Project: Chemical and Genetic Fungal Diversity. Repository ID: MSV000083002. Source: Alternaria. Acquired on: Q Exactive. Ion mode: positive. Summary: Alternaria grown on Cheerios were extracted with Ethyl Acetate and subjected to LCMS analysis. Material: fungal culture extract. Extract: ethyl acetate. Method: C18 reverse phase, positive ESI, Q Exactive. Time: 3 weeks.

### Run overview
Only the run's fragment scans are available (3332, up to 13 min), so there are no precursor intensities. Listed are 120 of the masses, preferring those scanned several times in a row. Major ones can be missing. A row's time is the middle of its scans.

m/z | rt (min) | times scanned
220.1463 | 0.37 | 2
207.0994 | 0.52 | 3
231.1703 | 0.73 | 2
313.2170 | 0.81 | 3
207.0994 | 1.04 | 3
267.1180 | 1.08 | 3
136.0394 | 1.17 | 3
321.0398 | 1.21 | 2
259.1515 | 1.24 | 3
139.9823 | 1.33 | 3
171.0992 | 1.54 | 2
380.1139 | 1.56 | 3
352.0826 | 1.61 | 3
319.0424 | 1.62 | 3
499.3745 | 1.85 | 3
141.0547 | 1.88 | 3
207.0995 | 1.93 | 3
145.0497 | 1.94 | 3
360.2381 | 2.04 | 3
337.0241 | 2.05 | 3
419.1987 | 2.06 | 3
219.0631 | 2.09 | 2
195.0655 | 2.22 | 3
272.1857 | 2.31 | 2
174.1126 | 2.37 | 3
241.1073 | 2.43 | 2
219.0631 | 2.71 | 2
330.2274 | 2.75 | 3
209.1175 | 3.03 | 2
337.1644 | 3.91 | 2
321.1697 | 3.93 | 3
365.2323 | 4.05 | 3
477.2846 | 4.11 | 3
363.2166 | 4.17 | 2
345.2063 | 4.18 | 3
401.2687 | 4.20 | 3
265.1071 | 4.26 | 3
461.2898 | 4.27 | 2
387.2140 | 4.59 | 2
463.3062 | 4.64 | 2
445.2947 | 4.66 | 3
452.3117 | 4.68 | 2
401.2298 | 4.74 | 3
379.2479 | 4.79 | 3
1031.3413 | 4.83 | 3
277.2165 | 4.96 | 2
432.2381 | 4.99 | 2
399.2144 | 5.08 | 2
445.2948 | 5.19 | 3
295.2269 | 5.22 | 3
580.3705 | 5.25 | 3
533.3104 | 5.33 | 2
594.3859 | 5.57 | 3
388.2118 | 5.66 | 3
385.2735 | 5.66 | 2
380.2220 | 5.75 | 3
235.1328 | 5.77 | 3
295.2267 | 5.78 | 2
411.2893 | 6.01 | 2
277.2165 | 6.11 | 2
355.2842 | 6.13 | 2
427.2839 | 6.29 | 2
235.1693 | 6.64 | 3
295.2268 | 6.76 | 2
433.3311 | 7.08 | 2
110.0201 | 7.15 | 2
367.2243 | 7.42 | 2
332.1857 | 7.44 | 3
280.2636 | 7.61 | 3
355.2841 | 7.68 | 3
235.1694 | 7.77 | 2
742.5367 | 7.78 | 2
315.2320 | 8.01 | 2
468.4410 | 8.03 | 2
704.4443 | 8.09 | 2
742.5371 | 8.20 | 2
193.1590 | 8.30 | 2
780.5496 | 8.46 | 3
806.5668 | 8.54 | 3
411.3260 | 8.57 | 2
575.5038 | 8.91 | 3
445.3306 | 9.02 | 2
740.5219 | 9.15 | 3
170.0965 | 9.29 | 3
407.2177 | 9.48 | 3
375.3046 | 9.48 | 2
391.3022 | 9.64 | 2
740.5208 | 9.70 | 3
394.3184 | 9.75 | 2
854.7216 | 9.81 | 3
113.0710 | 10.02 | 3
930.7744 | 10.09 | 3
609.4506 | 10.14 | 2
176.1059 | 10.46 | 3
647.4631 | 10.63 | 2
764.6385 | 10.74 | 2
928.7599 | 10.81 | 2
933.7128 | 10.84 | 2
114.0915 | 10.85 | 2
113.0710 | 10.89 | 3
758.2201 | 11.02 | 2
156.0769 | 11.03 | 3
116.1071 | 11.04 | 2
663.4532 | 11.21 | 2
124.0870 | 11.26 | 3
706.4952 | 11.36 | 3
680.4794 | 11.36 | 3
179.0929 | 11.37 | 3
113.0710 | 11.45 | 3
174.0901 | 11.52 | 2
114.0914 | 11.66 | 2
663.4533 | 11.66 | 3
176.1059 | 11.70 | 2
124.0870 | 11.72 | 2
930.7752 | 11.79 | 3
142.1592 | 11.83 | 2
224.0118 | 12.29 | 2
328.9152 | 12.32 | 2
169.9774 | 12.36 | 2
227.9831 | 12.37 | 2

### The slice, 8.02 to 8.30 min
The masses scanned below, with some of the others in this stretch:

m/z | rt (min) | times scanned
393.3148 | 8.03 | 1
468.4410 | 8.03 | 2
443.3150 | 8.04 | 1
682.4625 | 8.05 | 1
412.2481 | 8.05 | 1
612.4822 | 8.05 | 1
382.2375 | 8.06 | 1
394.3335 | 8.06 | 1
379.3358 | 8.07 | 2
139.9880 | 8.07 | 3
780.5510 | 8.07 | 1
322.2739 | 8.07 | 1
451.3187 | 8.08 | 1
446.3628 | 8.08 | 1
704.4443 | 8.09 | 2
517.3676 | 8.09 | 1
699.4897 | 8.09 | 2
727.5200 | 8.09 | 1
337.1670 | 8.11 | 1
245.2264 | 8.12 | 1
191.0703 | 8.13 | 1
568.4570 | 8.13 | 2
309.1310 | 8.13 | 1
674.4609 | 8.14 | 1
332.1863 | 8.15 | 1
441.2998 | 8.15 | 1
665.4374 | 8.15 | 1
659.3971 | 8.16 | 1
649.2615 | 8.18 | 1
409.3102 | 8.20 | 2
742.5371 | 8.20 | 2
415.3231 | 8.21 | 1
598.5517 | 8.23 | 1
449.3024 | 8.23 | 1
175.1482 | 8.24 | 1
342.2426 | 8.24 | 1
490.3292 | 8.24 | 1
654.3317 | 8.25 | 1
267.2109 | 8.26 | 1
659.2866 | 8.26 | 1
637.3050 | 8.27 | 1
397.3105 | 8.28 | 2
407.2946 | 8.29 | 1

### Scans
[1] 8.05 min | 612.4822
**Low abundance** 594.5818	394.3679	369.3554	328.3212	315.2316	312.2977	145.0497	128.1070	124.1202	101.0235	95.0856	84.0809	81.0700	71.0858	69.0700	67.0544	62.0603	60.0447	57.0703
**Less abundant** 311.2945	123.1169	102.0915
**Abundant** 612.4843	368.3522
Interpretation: Tentative composition C35H66NO7+. Confidence 0.62.
Structure candidates for C35H65NO7 [M+H]+, most likely first:
CCCCCCCCCCCCCCCCCC(=O)OCCN1C(C)(C)CC(OC(=O)CCC(=O)OCCO)CC1(C)C (in silico) (0.20)
none of these (0.80)

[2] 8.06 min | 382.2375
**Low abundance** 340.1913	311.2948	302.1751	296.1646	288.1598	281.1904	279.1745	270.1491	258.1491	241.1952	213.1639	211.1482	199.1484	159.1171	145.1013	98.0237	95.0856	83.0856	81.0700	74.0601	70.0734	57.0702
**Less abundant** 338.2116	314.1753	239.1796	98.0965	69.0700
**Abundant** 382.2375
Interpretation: [M+H-H2O]+ of C24H33NO4; a weak lead is Altersetin, CC=CC=CC1C=CC2CC(C)CCC2C1(C)C(O)=C1C(=O)NC(C(C)O)C1=O or something close to it. Confidence 0.51.
Structure candidates for C24H33NO4 [M+H-H2O]+, most likely first:
Altersetin, CC=CC=CC1C=CC2CC(C)CCC2C1(C)C(O)=C1C(=O)NC(C(C)O)C1=O (0.13)
none of these (0.87)

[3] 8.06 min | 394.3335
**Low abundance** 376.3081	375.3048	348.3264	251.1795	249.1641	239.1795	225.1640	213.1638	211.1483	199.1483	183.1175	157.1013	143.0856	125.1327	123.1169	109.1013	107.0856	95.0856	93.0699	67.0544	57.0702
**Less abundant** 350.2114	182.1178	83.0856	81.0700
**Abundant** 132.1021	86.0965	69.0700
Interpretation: Likely formula C24H43NO3 ([M+H]+, ion C24H44NO3+). Confidence 0.95. Likely class: Carboxylic acids and derivatives.

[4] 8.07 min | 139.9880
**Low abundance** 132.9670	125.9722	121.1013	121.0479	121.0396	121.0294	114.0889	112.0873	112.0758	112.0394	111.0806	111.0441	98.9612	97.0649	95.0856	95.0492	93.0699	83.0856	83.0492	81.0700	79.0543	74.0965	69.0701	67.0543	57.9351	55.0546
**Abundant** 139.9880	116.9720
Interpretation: Reads as inorganic or metal-containing ion. A better scan would help confirm this. Confidence 0.78.

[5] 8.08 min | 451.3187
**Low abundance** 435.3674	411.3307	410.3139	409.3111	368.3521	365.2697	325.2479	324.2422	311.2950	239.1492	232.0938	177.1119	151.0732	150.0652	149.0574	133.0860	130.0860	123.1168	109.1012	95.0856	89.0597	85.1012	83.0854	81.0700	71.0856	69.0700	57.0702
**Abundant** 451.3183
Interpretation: Likely formula C28H44O3 ([M+Na]+, ion C28H44NaO3+). Confidence 0.79.

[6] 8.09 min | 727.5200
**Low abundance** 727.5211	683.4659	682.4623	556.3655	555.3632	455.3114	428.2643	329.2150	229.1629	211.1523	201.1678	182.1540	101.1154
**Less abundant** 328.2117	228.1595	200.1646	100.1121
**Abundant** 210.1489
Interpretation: Tentative composition C38H71N4O9+. Confidence 0.59.

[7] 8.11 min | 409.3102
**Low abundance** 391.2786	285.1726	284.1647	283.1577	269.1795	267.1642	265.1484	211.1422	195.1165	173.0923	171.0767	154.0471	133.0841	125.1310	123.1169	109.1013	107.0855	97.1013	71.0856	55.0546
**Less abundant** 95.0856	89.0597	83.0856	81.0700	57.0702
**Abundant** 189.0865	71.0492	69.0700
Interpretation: Tentative composition C28H41O2+. Confidence 0.56.

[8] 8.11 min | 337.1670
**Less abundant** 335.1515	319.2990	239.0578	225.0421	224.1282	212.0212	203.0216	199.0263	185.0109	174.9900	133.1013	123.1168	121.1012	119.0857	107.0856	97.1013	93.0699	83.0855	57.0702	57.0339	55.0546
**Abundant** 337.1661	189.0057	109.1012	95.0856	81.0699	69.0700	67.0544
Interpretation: Reads as metal adduct ion. Confidence 0.54.

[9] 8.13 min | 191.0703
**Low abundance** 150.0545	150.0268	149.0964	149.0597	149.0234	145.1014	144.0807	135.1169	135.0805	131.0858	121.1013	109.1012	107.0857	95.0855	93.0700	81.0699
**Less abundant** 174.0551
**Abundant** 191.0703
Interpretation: Reads as calcium adduct ion (CaC5H15N2O3+). A better scan would help confirm this. Confidence 0.73.

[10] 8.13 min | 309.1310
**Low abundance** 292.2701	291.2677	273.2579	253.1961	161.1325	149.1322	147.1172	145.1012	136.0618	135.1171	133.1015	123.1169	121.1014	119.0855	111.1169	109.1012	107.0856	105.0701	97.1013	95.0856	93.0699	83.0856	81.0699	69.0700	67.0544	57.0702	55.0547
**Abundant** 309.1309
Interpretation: Tentative composition C14H22NaO6+. Confidence 0.56.

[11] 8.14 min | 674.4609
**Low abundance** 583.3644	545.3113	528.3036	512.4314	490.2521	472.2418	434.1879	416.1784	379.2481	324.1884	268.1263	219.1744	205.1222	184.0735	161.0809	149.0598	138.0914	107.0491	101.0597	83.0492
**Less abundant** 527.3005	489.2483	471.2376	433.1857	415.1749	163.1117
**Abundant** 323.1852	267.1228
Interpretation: [M+NH4]+ of C39H60O8, probably CC(C)(C)c1cc(CCC(=O)OCC(CO)(CO)COC(=O)CCc2cc(C(C)(C)C)c(O)c(C(C)(C)C)c2)cc(C(C)(C)C)c1O. Confidence 0.76. Likely class: Benzene and substituted derivatives.
Structure candidates for C39H60O8 [M+NH4]+, most likely first:
CC(C)(C)c1cc(CCC(=O)OCC(CO)(CO)COC(=O)CCc2cc(C(C)(C)C)c(O)c(C(C)(C)C)c2)cc(C(C)(C)C)c1O (0.76)
none of these (0.24)

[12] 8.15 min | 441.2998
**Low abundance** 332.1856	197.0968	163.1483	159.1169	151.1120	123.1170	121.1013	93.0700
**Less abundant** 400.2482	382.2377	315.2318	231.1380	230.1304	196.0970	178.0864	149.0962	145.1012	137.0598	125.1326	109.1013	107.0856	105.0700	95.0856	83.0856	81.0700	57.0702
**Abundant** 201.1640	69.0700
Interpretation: Likely formula C28H40O4 ([M+H]+, ion C28H41O4+). Confidence 0.83.

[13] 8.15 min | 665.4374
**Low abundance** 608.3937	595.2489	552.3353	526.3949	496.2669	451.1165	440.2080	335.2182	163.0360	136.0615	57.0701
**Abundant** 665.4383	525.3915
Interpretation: Tentative composition C39H62NaO7+. Another ion of the same compound would help confirm this. Confidence 0.90.

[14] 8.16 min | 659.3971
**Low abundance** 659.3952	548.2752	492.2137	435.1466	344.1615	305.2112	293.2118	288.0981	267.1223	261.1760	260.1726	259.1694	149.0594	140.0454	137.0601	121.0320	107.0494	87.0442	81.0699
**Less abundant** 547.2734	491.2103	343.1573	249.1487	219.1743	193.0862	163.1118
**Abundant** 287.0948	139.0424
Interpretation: Likely formula C38H58O7S ([M+H]+, ion C38H59O7S+). Confidence 0.83.
Structure candidates for C38H58O7S [M+H]+, most likely first:
CC(C)(C)c1cc(CCC(=O)OCCS(=O)CCOC(=O)CCc2cc(C(C)(C)C)c(O)c(C(C)(C)C)c2)cc(C(C)(C)C)c1O (in silico) (0.18)
none of these (0.82)

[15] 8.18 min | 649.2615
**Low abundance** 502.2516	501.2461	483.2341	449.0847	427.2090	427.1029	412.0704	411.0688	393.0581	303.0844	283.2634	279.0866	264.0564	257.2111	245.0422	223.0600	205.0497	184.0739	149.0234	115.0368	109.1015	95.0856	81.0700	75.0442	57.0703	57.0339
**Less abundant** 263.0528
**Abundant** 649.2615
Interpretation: Likely formula C34H42O11 ([M+Na]+, ion C34H42NaO11+). Confidence 0.78.

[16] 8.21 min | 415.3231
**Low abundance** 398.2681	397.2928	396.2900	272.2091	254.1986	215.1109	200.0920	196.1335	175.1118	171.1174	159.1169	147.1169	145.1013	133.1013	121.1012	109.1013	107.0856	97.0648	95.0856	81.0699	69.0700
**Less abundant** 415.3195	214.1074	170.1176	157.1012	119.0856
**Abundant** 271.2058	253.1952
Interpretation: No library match. Formula: undetermined. Fragments with one fitting formula: 170.1176 C9H16NO2+, 157.1012 C12H13+, 147.1169 C11H15+, 119.0856 C9H11+, 69.0700 C5H9+.

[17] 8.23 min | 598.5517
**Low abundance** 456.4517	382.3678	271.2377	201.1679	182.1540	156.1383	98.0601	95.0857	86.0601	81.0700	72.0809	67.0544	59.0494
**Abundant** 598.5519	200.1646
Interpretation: Tentative composition C35H72N3O4+. Confidence 0.50.

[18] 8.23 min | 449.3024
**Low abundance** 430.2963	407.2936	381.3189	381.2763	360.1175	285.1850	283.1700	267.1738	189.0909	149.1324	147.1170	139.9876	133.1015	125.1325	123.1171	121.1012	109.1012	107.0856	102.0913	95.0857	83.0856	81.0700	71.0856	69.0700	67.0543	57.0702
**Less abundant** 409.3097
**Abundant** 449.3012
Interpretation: Likely formula C28H42O3 ([M+Na]+, ion C28H42NaO3+). Confidence 0.78.

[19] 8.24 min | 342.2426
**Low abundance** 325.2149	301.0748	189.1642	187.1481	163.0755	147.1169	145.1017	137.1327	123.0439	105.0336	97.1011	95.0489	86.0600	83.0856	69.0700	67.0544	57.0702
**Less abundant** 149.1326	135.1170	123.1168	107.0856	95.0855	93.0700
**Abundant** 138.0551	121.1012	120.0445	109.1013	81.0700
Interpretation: Ion formula C22H32NO2+; adduct and structure open. Confidence 1.00. Likely class: Prenol lipids.

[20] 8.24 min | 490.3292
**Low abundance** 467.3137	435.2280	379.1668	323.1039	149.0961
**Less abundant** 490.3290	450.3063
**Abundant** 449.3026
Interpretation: Tentative composition C30H45NNaO3+. Another ion of the same compound would help confirm this. Confidence 0.76.

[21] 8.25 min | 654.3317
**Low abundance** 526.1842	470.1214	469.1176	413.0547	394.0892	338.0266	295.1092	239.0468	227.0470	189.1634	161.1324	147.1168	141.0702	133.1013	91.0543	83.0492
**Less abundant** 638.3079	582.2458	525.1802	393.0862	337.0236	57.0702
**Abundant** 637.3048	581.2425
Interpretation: Tentatively CC(C)(C)c1ccc(OP2(=O)OCC3(CO2)COP(=O)(Oc2ccc(C(C)(C)C)cc2C(C)(C)C)OC3)c(C(C)(C)C)c1 (C33H50O8P2, [M+NH4]+). Confidence 0.65. Likely class: Organic phosphoric acids and derivatives.
Structure candidates for C33H50O8P2 [M+NH4]+, most likely first:
CC(C)(C)c1ccc(OP2(=O)OCC3(CO2)COP(=O)(Oc2ccc(C(C)(C)C)cc2C(C)(C)C)OC3)c(C(C)(C)C)c1 (0.65)
none of these (0.35)

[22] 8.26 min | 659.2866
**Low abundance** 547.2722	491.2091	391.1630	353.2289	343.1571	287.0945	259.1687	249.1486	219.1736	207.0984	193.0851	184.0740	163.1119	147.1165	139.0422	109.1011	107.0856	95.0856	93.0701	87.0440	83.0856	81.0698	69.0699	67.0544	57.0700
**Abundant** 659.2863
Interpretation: Elutes with scan 21, and the two masses fit one molecule, C33H50O8P2, as [M+NH4]+ there and [M+Na]+ here. The ion is then C33H50NaO8P2+.

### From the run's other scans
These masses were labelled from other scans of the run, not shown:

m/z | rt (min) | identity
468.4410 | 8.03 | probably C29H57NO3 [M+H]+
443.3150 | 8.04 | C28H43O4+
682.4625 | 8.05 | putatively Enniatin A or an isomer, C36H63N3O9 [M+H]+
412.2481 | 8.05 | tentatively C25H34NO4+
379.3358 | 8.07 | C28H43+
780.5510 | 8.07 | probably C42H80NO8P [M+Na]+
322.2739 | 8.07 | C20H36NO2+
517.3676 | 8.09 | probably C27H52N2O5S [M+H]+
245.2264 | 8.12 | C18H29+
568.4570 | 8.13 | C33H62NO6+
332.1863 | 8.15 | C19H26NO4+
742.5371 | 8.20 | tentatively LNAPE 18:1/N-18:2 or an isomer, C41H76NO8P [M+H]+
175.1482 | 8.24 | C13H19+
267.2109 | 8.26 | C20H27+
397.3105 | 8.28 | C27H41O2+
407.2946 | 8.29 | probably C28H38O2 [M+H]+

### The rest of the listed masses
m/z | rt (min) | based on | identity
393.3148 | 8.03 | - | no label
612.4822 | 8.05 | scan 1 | tentatively C35H66NO7+
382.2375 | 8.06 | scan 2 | tentatively Altersetin or an isomer, C24H33NO4 [M+H-H2O]+
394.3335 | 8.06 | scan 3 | probably C24H43NO3 [M+H]+
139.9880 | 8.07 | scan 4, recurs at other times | probably an inorganic or metal-containing ion (perhaps background, or a peak's tail)
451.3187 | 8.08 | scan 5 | probably C28H44O3 [M+Na]+
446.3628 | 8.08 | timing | probably [M+NH4]+ of the molecule that gives 451.3187 (C28H44O3)
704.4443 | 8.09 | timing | probably [M+Na]+ of the molecule that gives 682.4625 (putatively Enniatin A or an isomer)
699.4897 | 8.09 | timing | probably [M+NH4]+ of the molecule that gives 682.4625 (putatively Enniatin A or an isomer)
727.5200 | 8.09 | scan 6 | tentatively C38H71N4O9+
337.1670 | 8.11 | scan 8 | probably a metal adduct ion
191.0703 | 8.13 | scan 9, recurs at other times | probably a calcium adduct ion (perhaps background, or a peak's tail)
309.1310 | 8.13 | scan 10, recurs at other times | tentatively C14H22NaO6+ (perhaps background, or a peak's tail)
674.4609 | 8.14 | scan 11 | likely CC(C)(C)c1cc(CCC(=O)OCC(CO)(CO)COC(=O)CCc2cc(C(C)(C)C)c(O)c(C(C)(C)C)c2)cc(C(C)(C)C)c1O, C39H60O8 [M+NH4]+, usually a lab contaminant
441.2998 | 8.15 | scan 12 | probably C28H40O4 [M+H]+
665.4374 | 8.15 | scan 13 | tentatively C39H62NaO7+
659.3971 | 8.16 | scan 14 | probably C38H58O7S [M+H]+
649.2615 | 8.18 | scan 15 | probably C34H42O11 [M+Na]+
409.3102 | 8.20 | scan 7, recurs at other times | tentatively C28H41O2+ (perhaps background, or a peak's tail)
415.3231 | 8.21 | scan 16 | no label
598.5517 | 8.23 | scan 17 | tentatively C35H72N3O4+
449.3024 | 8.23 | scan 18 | probably C28H42O3 [M+Na]+
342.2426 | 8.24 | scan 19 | C22H32NO2+
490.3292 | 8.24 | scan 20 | tentatively C30H45NNaO3+
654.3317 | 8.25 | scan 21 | tentatively CC(C)(C)c1ccc(OP2(=O)OCC3(CO2)COP(=O)(Oc2ccc(C(C)(C)C)cc2C(C)(C)C)OC3)c(C(C)(C)C)c1, C33H50O8P2 [M+NH4]+, usually a lab contaminant
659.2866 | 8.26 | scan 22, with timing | probably [M+Na]+ of the molecule that gives 654.3317 (C33H50O8P2), usually a lab contaminant
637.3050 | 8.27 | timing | probably [M+H]+ of the molecule that gives 654.3317 (C33H50O8P2), usually a lab contaminant

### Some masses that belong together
- At 8.05 min, 3 masses probably come from one molecule, putatively Enniatin A or an isomer (C36H63N3O9): 682.4625 [M+H]+, 704.4443 [M+Na]+ and 699.4897 [M+NH4]+.
- At 8.08 min, 2 masses probably come from one molecule, C28H44O3: 451.3187 [M+Na]+ and 446.3628 [M+NH4]+.
- At 8.25 min, 3 masses probably come from one molecule, tentatively CC(C)(C)c1ccc(OP2(=O)OCC3(CO2)COP(=O)(Oc2ccc(C(C)(C)C)cc2C(C)(C)C)OC3)c(C(C)(C)C)c1 (C33H50O8P2), usually a lab contaminant: 654.3317 [M+NH4]+, 637.3050 [M+H]+ and 659.2866 [M+Na]+.